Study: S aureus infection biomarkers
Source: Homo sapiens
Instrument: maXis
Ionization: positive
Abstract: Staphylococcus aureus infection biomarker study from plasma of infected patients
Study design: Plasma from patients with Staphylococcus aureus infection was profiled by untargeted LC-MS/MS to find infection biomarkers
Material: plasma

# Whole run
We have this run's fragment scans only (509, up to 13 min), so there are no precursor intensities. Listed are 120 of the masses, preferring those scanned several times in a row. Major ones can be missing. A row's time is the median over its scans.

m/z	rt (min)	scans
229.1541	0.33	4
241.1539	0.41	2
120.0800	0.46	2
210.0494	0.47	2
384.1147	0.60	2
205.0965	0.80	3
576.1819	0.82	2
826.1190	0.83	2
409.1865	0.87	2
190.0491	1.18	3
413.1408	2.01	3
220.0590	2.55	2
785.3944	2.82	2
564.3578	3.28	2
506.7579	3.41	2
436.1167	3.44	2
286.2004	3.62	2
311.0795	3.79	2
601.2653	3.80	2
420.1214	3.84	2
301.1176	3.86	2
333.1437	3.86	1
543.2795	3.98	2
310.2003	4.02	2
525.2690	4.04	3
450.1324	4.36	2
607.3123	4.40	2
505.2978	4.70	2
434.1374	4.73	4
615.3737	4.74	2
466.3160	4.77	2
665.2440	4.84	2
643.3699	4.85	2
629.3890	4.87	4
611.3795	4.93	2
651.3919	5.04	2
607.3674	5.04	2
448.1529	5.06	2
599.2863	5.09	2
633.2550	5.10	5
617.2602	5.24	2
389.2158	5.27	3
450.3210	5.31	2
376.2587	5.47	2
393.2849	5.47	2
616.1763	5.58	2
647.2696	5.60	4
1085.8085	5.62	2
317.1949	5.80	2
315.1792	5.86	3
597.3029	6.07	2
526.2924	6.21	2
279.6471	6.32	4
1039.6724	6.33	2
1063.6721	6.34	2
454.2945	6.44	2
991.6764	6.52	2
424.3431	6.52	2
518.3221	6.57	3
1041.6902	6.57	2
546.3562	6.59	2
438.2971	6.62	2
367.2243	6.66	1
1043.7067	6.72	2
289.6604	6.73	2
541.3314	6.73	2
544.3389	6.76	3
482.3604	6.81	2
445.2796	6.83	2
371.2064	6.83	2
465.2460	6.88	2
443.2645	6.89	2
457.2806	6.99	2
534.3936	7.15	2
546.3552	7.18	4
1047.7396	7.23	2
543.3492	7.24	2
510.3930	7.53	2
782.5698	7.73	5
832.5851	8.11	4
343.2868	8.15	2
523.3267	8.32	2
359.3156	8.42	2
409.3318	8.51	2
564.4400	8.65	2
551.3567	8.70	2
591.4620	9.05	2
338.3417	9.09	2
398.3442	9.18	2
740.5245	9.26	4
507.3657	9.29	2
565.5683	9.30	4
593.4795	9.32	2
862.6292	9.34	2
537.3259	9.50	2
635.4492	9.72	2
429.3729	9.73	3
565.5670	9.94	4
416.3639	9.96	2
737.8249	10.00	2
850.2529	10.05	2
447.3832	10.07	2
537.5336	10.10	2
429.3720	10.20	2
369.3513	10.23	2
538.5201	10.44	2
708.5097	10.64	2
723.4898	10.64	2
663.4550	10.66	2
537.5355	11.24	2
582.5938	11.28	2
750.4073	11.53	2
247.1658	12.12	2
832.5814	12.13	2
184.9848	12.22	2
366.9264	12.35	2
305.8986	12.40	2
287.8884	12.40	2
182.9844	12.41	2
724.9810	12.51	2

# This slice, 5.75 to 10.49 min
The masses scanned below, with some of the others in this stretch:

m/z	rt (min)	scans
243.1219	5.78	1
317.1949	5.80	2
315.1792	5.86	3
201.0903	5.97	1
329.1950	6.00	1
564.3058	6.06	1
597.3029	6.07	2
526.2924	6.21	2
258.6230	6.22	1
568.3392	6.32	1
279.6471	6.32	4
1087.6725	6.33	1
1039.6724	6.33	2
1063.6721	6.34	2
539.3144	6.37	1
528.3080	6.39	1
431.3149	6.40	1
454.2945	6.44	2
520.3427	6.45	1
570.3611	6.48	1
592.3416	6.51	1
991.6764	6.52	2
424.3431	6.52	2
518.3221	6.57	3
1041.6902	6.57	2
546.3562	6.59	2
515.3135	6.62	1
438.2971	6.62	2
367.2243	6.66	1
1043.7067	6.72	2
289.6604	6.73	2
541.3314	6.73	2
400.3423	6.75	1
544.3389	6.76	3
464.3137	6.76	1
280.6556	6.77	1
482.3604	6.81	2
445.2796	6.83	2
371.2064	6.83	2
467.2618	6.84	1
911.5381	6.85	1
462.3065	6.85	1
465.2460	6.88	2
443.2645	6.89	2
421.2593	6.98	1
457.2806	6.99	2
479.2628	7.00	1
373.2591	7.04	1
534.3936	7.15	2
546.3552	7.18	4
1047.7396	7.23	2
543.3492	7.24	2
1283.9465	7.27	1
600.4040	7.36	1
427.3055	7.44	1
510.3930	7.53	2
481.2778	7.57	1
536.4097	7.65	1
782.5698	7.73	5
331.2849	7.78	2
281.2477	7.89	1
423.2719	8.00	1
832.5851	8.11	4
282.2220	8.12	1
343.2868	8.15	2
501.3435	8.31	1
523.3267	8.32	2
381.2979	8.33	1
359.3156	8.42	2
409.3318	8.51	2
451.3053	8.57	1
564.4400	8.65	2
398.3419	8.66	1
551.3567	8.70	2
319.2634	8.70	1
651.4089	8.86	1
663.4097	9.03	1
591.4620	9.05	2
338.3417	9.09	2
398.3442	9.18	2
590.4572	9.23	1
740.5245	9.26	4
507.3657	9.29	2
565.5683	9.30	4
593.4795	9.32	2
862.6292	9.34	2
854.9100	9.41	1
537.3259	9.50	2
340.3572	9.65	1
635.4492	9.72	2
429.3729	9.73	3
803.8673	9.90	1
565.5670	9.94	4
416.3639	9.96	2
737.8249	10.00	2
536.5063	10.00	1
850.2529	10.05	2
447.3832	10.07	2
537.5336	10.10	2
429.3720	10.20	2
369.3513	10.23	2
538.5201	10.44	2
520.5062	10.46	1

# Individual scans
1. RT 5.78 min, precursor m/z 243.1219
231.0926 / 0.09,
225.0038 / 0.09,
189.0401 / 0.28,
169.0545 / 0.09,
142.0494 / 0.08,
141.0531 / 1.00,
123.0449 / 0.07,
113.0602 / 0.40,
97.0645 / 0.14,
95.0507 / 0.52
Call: Best ion formula, uncertain: C12H19O5+. Estimated probability 0.75.
Peaks: 97.0645 C6H9O+ | 113.0602 C6H9O2+ | 123.0449 C7H7O2+ | 141.0531 C7H9O3+

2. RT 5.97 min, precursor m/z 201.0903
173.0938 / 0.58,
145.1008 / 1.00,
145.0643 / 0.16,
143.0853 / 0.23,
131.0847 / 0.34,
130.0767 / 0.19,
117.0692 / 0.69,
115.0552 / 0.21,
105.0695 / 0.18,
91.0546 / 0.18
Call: Ion formula C13H13O2+; adduct and structure open. Estimated probability 0.99.
Peaks: 91.0546 C7H7+ | 105.0695 C8H9+ (loss of C5H4O2) | 115.0552 C9H7+ (loss of C4H6O2) | 117.0692 C9H9+ (loss of C4H4O2) | 131.0847 C10H11+ (loss of C3H2O2) | 143.0853 C11H11+ (loss of C2H2O2) | 145.0643 C10H9O+ (loss of C3H4O) | 145.1008 C11H13+ (loss of C2O2)
Ranked candidates: 2-(1-oxo-3,4-dihydro-2H-naphthalen-2-yl)propanoic acid, CC(C(=O)O)C1CCc2ccccc2C1=O as [M+H-H2O]+: 0.05 | 2-(2-methyl-1-oxo-3,4-dihydronaphthalen-2-yl)acetic acid, CC1(CC(=O)O)CCc2ccccc2C1=O as [M+H-H2O]+: 0.04 | 6,7,8,9-tetrahydrodibenzofuran-2-carbaldehyde, O=Cc1ccc2oc3c(c2c1)CCCC3 as [M+H]+: 0.04 | something else: 0.87

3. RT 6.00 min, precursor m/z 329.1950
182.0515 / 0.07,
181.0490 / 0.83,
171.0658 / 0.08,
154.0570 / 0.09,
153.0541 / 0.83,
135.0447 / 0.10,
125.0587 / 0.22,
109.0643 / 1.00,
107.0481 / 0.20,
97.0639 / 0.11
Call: C17H29O6+; most likely C17H28O6 as [M+H]+. No structure assigned. Estimated probability 0.98. Class: Carboxylic acids and derivatives.
Peaks: 97.0639 C6H9O+ | 107.0481 C7H7O+ | 109.0643 C7H9O+ | 125.0587 C7H9O2+ | 135.0447 C8H7O2+ | 153.0541 C8H9O3+ | 171.0658 C8H11O4+ | 181.0490 C9H9O4+
Ranked candidates for C17H28O6 [M+H]+: 3,5-bis(butoxycarbonyl)cyclohexane-1-carboxylic acid, CCCCOC(=O)C1CC(C(=O)O)CC(C(=O)OCCCC)C1: 0.08 | CC(C)COC(=O)C1CCCC(C(=O)O)C1C(=O)OCC(C)C: 0.06 | 2,3-bis(butoxycarbonyl)cyclohexane-1-carboxylic acid, CCCCOC(=O)C1CCCC(C(=O)O)C1C(=O)OCCCC: 0.06 | 2,6-bis(butoxycarbonyl)cyclohexane-1-carboxylic acid, CCCCOC(=O)C1CCCC(C(=O)OCCCC)C1C(=O)O: 0.05 | 3,4-bis(butoxycarbonyl)cyclohexane-1-carboxylic acid, CCCCOC(=O)C1CCC(C(=O)O)CC1C(=O)OCCCC: 0.05 | something else: 0.70

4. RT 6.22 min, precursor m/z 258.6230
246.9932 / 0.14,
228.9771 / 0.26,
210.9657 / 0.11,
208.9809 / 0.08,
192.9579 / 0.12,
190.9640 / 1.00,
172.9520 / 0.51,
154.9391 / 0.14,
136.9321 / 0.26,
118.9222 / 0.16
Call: Likely inorganic or metal-containing ion. Estimated probability 0.80.

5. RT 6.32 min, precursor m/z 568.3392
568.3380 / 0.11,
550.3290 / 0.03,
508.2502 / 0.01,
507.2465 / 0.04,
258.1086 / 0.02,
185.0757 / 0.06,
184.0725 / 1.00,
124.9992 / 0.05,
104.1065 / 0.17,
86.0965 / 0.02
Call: Level 3: LPC 22:6 | C30H50NO7P | [M+H]+.
Peaks: 104.1065 C5H14NO+ | 124.9992 C2H6O4P+ | 184.0725 C5H15NO4P+ | 568.3380 C30H51NO7P+ precursor

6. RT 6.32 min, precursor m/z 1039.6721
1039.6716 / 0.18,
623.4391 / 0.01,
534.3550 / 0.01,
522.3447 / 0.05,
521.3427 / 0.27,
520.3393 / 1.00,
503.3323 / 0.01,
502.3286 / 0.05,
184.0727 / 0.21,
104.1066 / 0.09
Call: Best ion formula, uncertain: C52H101N2O14P2+. Much of the strong signal is not assigned to this ion.

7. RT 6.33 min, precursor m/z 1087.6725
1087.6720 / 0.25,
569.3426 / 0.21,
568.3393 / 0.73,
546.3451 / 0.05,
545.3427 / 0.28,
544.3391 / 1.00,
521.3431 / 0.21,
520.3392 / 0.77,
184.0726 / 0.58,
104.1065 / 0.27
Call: Ion formula C56H101N2O14P2+; adduct and structure open. A better scan would help confirm this. Much of the strong signal is not assigned to this ion.

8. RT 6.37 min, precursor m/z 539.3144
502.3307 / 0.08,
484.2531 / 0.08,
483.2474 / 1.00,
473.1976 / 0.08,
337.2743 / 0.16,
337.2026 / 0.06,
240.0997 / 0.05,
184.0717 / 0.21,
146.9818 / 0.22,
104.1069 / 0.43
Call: Best ion formula, uncertain: C27H48NaO9+. This ion alone may not settle the call. Much of the strong signal is not assigned to this ion.

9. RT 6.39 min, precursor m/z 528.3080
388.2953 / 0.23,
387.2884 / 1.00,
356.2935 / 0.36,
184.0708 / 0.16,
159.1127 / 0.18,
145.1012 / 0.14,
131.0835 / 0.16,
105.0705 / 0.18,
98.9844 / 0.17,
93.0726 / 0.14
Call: Ion formula C27H47NO7P+; adduct and structure open. Estimated probability 0.97. Class: Glycerophospholipids.
Peaks: 98.9844 H4O4P+ | 105.0705 C8H9+ | 145.1012 C11H13+ | 356.2935 C24H38NO+ | 387.2884 C25H39O3+ | 388.2953 C21H43NO3P+

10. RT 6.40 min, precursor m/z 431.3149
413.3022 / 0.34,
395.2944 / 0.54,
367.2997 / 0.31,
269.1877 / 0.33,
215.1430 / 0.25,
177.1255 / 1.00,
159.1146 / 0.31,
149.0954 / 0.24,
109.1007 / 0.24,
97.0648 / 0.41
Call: Likely CC(CCCC(C)C1CCC2C3C(O)CC4=CC(=O)CCC4(C)C3CCC12C)C(=O)O (C27H42O4, [M+H]+). Estimated probability 0.80. Class: Steroids and steroid derivatives.
Peaks: 97.0648 C6H9O+ | 109.1007 C8H13+ | 149.0954 C10H13O+ | 177.1255 C12H17O+ | 215.1430 C15H19O+ | 269.1877 C19H25O+ | 367.2997 C26H39O+ (loss of CH2O2 + H2O) | 395.2944 C27H39O2+ (loss of 2 H2O) | 413.3022 C27H41O3+ (loss of H2O)
Ranked candidates for C27H42O4 [M+H]+: CC(CCCC(C)C1CCC2C3C(O)CC4=CC(=O)CCC4(C)C3CCC12C)C(=O)O: 0.80 | something else: 0.20

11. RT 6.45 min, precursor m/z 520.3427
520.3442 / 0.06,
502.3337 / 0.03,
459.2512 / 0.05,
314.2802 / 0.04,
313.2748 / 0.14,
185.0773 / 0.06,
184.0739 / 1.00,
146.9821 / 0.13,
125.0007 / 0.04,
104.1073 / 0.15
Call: A weak lead: LPC 18:2, C26H50NO7P, [M+H]+. Estimated probability 0.54.
Peaks: 104.1073 C5H14NO+ | 313.2748 C19H37O3+ | 520.3442 C26H51NO7P+ precursor

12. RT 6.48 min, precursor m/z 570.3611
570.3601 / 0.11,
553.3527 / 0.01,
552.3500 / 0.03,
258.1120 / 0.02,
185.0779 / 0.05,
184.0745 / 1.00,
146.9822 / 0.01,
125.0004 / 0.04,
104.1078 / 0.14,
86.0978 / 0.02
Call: C30H53NO7P+; most likely C30H52NO7P as [M+H]+. No structure assigned. Estimated probability 0.94. Class: Glycerophospholipids.
Peaks: 104.1078 C5H14NO+ | 570.3601 C30H53NO7P+ precursor

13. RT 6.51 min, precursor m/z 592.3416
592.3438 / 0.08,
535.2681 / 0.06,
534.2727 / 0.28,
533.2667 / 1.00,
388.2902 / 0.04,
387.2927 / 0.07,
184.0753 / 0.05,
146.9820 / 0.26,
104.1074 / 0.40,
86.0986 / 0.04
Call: Elutes with scan 12, and the two masses fit one molecule, C30H52NO7P, as [M+H]+ there and [M+Na]+ here. A weak lead: LPC 22:5, C30H52NO7P, [M+Na]+. Estimated probability 0.55.
Peaks: 104.1074 C5H14NO+ | 146.9820 C2H5NaO4P+ | 184.0753 C12H10NO+ | 533.2667 C27H43NaO7P+ (loss of C3H9N)

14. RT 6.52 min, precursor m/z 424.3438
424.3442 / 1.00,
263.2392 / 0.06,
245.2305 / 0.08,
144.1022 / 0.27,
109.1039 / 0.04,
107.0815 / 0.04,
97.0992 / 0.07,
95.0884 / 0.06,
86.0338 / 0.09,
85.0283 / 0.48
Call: Ion formula C25H46NO4+; adduct and structure open. Estimated probability 0.94. Class: Fatty Acyls.
Peaks: 85.0283 C4H5O2+ | 144.1022 C7H14NO2+ | 424.3442 C25H46NO4+ precursor

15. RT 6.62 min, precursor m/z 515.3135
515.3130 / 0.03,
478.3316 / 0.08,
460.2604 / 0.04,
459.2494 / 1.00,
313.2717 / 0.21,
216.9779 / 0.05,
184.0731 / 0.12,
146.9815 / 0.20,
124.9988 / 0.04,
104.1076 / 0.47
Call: Precursor loses C4H8 to 459.2494. Small ions: 104.1076 C5H14NO+. Commonly read as 104.1076 (choline), though other structures fit.

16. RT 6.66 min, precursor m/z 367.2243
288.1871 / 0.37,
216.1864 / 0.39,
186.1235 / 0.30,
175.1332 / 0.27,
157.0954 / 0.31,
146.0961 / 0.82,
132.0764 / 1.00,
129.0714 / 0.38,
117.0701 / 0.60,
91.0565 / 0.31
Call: Small ions: 146.0961 C10H12N+, 117.0701 C9H9+.

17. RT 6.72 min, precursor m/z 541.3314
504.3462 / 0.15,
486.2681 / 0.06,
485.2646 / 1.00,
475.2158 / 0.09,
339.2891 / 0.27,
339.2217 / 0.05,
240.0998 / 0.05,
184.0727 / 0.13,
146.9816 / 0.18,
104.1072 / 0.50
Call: Precursor loses C4H8 to 485.2646. Small ions: 104.1072 C5H14NO+. Commonly read as 104.1072 (choline), though other structures fit.

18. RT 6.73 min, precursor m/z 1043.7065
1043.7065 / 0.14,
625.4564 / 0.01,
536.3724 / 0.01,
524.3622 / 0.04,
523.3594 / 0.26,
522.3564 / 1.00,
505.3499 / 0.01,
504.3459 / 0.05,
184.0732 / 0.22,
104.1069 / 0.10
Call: Ion formula C52H105N2O14P2+; adduct and structure open. Much of the strong signal is not assigned to this ion.

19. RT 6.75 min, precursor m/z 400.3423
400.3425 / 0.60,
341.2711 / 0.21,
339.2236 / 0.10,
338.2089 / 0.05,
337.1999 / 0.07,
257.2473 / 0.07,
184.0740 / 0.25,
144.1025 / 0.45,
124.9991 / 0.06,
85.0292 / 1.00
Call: Level 3: CAR 16:0 | C23H45NO4 | [M+H]+. The spectrum gives chain length, not branching or attachment site.
Peaks: 85.0292 C4H5O2+ | 144.1025 C7H14NO2+ | 257.2473 C16H33O2+ | 400.3425 C23H46NO4+ precursor

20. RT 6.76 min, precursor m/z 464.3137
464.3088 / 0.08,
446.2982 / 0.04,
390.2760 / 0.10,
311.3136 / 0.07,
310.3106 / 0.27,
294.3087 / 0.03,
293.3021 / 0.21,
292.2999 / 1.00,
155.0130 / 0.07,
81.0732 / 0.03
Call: C23H47NO6P+; most likely C23H46NO6P as [M+H]+. No structure assigned. Estimated probability 0.98. Class: Glycerophospholipids.
Peaks: 292.2999 C20H38N+ | 310.3106 C20H40NO+ | 390.2760 C20H41NO4P+ (loss of C3H6O2) | 464.3088 C23H47NO6P+ precursor
Ranked candidates for C23H46NO6P [M+H]+: CCCCCC=CCC=CCCCCCCCCNCCOP(=O)(O)OCC(O)CO (in silico): 0.14 | something else: 0.86

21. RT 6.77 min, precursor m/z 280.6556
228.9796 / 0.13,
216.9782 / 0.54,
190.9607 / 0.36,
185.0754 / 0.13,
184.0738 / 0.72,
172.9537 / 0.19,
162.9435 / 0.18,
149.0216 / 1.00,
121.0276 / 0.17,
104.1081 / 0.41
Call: Unknown.

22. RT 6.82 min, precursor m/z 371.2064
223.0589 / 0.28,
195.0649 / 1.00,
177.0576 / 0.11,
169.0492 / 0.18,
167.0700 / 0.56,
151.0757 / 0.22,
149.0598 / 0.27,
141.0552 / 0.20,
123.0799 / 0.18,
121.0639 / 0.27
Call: Best ion formula, uncertain: C19H31O7+. Estimated probability 0.69.
Peaks: 121.0639 C8H9O+ | 123.0799 C8H11O+ | 141.0552 C7H9O3+ | 149.0598 C9H9O2+ | 151.0757 C9H11O2+ | 167.0700 C9H11O3+ | 169.0492 C8H9O4+ | 195.0649 C10H11O4+

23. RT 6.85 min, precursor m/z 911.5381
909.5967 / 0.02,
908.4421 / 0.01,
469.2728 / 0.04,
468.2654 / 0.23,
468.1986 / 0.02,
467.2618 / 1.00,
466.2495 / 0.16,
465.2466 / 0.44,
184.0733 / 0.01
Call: Best ion formula, uncertain: C54H75N2O10+. This ion alone may not settle the call. Estimated probability 0.71.

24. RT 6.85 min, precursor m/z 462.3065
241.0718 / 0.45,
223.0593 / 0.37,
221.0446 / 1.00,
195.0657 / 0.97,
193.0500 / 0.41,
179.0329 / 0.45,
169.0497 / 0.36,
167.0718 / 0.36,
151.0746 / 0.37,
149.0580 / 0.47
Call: Best ion formula, uncertain: C23H44NO8+. Estimated probability 0.65.
Peaks: 149.0580 C9H9O2+ | 151.0746 C9H11O2+ | 169.0497 C8H9O4+ | 179.0329 C9H7O4+ | 193.0500 C10H9O4+ | 195.0657 C10H11O4+ | 221.0446 C11H9O5+ | 223.0593 C11H11O5+ | 241.0718 C11H13O6+

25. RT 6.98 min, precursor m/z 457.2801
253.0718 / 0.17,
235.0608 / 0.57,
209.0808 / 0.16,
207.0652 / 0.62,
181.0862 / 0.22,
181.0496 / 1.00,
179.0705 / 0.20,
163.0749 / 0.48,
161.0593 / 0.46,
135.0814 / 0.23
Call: Best ion formula, uncertain: C24H41O8+. Estimated probability 0.69.
Peaks: 135.0814 C9H11O+ | 161.0593 C10H9O2+ | 163.0749 C10H11O2+ | 179.0705 C10H11O3+ | 181.0496 C9H9O4+ | 181.0862 C10H13O3+ | 207.0652 C11H11O4+ | 209.0808 C11H13O4+ | 235.0608 C12H11O5+

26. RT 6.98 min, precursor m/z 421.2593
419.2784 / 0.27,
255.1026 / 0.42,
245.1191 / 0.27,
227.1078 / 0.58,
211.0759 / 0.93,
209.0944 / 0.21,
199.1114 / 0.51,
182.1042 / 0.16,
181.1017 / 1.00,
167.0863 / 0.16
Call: Not annotated.

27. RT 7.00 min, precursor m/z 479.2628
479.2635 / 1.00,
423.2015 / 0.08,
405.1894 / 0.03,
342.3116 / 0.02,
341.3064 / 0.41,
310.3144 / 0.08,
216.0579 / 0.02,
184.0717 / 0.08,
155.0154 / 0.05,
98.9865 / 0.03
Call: Ion formula C24H40NaO8+; adduct and structure open. This ion alone may not settle the call.

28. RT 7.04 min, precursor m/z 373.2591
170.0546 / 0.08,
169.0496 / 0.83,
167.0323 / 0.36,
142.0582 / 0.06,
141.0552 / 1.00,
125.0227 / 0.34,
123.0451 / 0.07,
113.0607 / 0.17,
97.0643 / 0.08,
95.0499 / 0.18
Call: C20H37O6+; most likely C20H36O6 as [M+H]+. No structure assigned. Estimated probability 0.95.
Peaks: 95.0499 C6H7O+ | 97.0643 C6H9O+ | 113.0607 C6H9O2+ | 123.0451 C7H7O2+ | 125.0227 C6H5O3+ | 141.0552 C7H9O3+ | 167.0323 C8H7O4+ | 169.0496 C8H9O4+

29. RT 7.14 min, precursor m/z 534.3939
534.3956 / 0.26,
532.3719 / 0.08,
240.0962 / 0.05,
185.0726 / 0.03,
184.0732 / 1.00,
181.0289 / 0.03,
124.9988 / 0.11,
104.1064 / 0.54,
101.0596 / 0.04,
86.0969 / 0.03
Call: C28H57NO6P+; most likely C28H56NO6P as [M+H]+. No structure assigned. Estimated probability 0.93. Class: Glycerophospholipids.
Peaks: 101.0596 C5H9O2+ | 104.1064 C5H14NO+ | 124.9988 C2H6O4P+ | 184.0732 C5H15NO4P+ | 534.3956 C28H57NO6P+ precursor

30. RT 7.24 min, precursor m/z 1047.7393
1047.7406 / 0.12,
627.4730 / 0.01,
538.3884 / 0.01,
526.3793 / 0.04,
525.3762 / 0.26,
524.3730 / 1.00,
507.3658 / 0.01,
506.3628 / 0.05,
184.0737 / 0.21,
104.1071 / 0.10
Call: Ion formula C52H109N2O14P2+; adduct and structure open. Much of the strong signal is not assigned to this ion.

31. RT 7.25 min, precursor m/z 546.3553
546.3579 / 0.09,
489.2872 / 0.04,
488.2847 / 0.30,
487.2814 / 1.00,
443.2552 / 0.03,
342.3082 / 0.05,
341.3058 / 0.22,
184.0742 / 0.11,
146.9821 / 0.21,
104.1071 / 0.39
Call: LPC 18:0, C26H54NO7P, [M+Na]+ (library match). Branching and the place of the chain on the backbone are not determined. Class: lysophosphatidylcholine.
Peaks: 104.1071 C5H14NO+ | 146.9821 C2H5NaO4P+ | 341.3058 C21H41O3+ | 487.2814 C23H45NaO7P+ (loss of C3H9N) | 546.3579 C26H54NNaO7P+ precursor

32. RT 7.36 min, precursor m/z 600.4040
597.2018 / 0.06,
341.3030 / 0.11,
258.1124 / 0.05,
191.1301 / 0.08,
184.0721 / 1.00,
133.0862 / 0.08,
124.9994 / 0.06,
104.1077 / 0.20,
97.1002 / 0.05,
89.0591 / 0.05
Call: Fragments are those of a lysophosphatidylcholine. Mass fits LPC 24:4, C32H58NO7P, as [M+H]+. The chain is known only by its carbons and double bonds.
Peaks: 97.1002 C7H13+ | 104.1077 C5H14NO+ | 124.9994 C2H6O4P+ | 184.0721 C5H15NO4P+ | 258.1124 C15H16NO3+ | 341.3030 C21H41O3+

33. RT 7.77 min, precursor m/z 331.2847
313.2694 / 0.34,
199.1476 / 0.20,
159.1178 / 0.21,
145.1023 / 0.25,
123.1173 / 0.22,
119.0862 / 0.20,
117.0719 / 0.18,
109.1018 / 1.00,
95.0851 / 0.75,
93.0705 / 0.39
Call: C19H39O4+; most likely C19H38O4 as [M+H]+. No structure assigned. Estimated probability 0.99.
Peaks: 93.0705 C7H9+ | 95.0851 C7H11+ | 109.1018 C8H13+ | 119.0862 C9H11+ | 123.1173 C9H15+ | 145.1023 C11H13+ | 159.1178 C12H15+

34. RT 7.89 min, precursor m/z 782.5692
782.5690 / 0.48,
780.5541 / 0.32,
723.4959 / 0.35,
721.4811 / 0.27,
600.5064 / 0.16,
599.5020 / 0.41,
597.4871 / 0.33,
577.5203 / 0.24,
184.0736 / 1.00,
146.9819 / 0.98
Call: Ion formula C42H82NNaO8P+; adduct and structure open. Estimated probability 1.00. Class: Glycerophospholipids.
Peaks: 146.9819 C2H5NaO4P+ | 723.4959 C39H73NaO8P+ (loss of C3H9N) | 782.5690 C42H82NNaO8P+ precursor

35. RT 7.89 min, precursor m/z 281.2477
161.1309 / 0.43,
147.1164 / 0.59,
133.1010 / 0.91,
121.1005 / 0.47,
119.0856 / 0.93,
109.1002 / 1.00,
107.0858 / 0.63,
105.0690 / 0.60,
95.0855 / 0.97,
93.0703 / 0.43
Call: Ion formula C18H33O2+; adduct and structure open. Estimated probability 1.00. Class: Fatty Acyls.
Peaks: 93.0703 C7H9+ | 95.0855 C7H11+ | 105.0690 C8H9+ | 107.0858 C8H11+ | 109.1002 C8H13+ | 119.0856 C9H11+ | 121.1005 C9H13+ | 133.1010 C10H13+ | 147.1164 C11H15+

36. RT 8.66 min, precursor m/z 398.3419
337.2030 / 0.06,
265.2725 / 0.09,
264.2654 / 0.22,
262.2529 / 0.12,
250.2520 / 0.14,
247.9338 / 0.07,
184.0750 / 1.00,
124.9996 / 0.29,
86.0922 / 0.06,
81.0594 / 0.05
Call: Candidate ion formulas, none certain: C27H44NO+, score 0.29.

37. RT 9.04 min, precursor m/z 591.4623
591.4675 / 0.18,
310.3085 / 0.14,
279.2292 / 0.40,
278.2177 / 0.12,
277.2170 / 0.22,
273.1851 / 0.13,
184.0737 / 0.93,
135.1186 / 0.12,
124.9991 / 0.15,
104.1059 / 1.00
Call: Small ions: 104.1059 C5H14NO+. Commonly read as 104.1059 (choline), though other structures fit.

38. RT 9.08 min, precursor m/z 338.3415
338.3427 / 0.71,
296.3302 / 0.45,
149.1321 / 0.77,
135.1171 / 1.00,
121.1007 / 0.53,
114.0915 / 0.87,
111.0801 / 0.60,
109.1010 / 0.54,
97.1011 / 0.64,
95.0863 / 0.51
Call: Ion formula C22H44NO+; adduct and structure open. Estimated probability 1.00. Class: Fatty Acyls.
Peaks: 95.0863 C7H11+ | 97.1011 C7H13+ | 109.1010 C8H13+ | 111.0801 C7H11O+ | 114.0915 C6H12NO+ | 121.1007 C9H13+ | 135.1171 C10H15+ | 149.1321 C11H17+ | 296.3302 C20H42N+ (loss of C2H2O) | 338.3427 C22H44NO+ precursor

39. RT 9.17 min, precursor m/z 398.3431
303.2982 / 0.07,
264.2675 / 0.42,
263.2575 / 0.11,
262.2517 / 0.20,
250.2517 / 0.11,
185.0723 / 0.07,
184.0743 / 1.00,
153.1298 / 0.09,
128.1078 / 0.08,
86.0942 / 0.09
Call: Candidate ion formulas, none certain: C27H44NO+, score 0.71. Top candidate: [M+H]+ of C27H43NO. Under C27H44NO+: fragments: 264.2675 C18H34N+, 262.2517 C18H32N+, 250.2517 C17H32N+, 128.1078 C7H14NO+.

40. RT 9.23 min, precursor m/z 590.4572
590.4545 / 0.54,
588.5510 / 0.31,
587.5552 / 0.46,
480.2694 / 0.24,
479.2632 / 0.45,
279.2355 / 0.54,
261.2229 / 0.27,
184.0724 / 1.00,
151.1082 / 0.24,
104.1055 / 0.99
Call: Small ions: 104.1055 C5H14NO+. Commonly read as 104.1055 (choline), though other structures fit.

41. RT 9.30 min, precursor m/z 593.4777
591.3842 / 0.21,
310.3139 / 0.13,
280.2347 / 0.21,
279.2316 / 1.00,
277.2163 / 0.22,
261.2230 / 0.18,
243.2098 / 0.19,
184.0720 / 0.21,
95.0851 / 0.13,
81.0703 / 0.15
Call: Ion formula C36H65O6+; adduct and structure open. Estimated probability 1.00.
Peaks: 81.0703 C6H9+ | 95.0851 C7H11+ | 243.2098 C18H27+ | 261.2230 C18H29O+ | 277.2163 C18H29O2+ | 279.2316 C18H31O2+

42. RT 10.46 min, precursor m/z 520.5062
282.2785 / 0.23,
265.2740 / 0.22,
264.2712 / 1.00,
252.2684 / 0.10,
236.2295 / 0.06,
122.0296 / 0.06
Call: Probably Cer 34:1;O2, C34H67NO3, as [M+H-H2O]+. Much of the strong signal is not assigned to this ion.

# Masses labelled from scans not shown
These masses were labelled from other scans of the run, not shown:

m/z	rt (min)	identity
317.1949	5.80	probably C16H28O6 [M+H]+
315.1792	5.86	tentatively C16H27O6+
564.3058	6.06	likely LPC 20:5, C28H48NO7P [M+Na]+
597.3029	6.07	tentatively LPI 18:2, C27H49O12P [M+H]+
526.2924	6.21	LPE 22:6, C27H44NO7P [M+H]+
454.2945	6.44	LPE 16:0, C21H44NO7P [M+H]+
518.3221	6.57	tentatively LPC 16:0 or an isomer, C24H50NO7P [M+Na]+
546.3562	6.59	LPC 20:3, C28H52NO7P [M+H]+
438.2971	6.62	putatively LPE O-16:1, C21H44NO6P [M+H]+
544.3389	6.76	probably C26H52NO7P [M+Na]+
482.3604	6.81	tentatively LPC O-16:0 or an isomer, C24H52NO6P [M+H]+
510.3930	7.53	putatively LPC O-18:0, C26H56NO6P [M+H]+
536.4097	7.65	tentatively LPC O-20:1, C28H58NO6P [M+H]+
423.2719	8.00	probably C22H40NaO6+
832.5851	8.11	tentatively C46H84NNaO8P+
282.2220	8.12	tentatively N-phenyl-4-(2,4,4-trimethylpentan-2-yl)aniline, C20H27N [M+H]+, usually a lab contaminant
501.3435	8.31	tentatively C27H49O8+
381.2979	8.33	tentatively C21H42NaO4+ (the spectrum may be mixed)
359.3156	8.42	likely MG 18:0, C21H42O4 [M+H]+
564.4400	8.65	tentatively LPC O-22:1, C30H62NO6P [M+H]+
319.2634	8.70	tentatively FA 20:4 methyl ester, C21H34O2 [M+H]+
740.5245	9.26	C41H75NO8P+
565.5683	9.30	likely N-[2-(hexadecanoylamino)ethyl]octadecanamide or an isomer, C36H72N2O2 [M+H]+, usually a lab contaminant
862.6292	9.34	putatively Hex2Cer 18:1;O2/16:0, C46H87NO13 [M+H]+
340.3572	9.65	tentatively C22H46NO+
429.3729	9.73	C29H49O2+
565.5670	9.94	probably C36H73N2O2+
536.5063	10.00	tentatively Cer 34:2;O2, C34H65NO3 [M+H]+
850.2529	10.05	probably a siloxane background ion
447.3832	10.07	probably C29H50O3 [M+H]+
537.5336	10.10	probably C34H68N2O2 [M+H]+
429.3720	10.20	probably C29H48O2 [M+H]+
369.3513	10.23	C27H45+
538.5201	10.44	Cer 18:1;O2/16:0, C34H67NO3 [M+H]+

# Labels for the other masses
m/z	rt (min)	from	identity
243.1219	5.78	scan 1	tentatively C12H19O5+
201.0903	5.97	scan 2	C13H13O2+
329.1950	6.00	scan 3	probably C17H28O6 [M+H]+
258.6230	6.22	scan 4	probably an inorganic or metal-containing ion
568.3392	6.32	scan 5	LPC 22:6, C30H50NO7P [M+H]+
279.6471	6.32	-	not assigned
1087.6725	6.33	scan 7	probably C56H101N2O14P2+ (the spectrum may be mixed)
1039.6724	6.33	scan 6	tentatively C52H101N2O14P2+ (the spectrum may be mixed)
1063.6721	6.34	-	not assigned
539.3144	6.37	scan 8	tentatively C27H48NaO9+ (the spectrum may be mixed)
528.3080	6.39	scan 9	C27H47NO7P+
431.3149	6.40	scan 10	likely CC(CCCC(C)C1CCC2C3C(O)CC4=CC(=O)CCC4(C)C3CCC12C)C(=O)O, C27H42O4 [M+H]+
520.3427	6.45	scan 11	tentatively LPC 18:2, C26H50NO7P [M+H]+
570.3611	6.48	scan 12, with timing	probably [M+H]+ of the molecule that gives 592.3416 (tentatively LPC 22:5)
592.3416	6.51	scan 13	tentatively LPC 22:5, C30H52NO7P [M+Na]+
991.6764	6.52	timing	probably [2M+H]+ of the molecule that gives 518.3221 (tentatively LPC 16:0 or an isomer)
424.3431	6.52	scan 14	C25H46NO4+
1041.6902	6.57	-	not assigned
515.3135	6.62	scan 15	not assigned
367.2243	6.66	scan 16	not assigned
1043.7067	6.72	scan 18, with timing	probably [2M+H]+ of the molecule that gives 544.3389 (C26H52NO7P)
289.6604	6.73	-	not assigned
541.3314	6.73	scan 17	not assigned
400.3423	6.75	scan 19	CAR 16:0, C23H45NO4 [M+H]+
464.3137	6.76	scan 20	probably C23H46NO6P [M+H]+
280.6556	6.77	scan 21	not assigned
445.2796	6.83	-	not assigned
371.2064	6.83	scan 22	tentatively C19H31O7+
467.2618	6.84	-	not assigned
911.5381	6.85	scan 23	tentatively C54H75N2O10+
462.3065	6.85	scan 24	tentatively C23H44NO8+
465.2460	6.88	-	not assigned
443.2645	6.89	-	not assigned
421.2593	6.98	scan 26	not assigned
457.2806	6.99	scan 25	tentatively C24H41O8+
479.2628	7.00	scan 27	probably C24H40NaO8+
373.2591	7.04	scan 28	probably C20H36O6 [M+H]+
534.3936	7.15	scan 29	probably C28H56NO6P [M+H]+
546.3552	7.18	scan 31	putatively LPC 18:0, C26H54NO7P [M+Na]+
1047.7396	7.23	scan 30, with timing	probably [2M+H]+ of the molecule that gives 546.3552 (putatively LPC 18:0)
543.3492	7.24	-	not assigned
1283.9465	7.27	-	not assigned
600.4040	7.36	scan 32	LPC 24:4, C32H58NO7P [M+H]+
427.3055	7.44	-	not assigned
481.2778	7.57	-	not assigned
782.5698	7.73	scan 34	C42H82NNaO8P+
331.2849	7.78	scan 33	probably C19H38O4 [M+H]+
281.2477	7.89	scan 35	C18H33O2+
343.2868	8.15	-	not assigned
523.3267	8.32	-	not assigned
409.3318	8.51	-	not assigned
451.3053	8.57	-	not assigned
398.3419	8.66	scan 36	not assigned
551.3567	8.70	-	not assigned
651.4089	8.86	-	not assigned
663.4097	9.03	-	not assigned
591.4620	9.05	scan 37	not assigned
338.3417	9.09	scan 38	C22H44NO+
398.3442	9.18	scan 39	not assigned
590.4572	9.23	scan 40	not assigned
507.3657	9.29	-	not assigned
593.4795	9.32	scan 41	C36H65O6+
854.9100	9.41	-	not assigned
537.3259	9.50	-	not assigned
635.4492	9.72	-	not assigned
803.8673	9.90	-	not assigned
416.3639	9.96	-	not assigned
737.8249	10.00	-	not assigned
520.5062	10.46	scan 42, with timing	probably [M+H-H2O]+ of the molecule that gives 538.5201 (Cer 18:1;O2/16:0)

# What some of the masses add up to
- At 6.51 min, 2 masses probably come from one molecule, tentatively LPC 22:5 (C30H52NO7P): 592.3416 [M+Na]+ and 570.3611 [M+H]+.
- At 6.57 min, 2 masses probably come from one molecule, tentatively LPC 16:0 or an isomer (C24H50NO7P): 518.3221 [M+Na]+ and 991.6764 [2M+H]+.
- At 6.76 min, 2 masses probably come from one molecule, C26H52NO7P: 544.3389 [M+Na]+ and 1043.7067 [2M+H]+.
- At 7.18 min, 2 masses probably come from one molecule, putatively LPC 18:0 (C26H54NO7P): 546.3552 [M+Na]+ and 1047.7396 [2M+H]+.
- At 10.44 min, 2 masses probably come from one molecule, Cer 18:1;O2/16:0 (C34H67NO3): 538.5201 [M+H]+ and 520.5062 [M+H-H2O]+.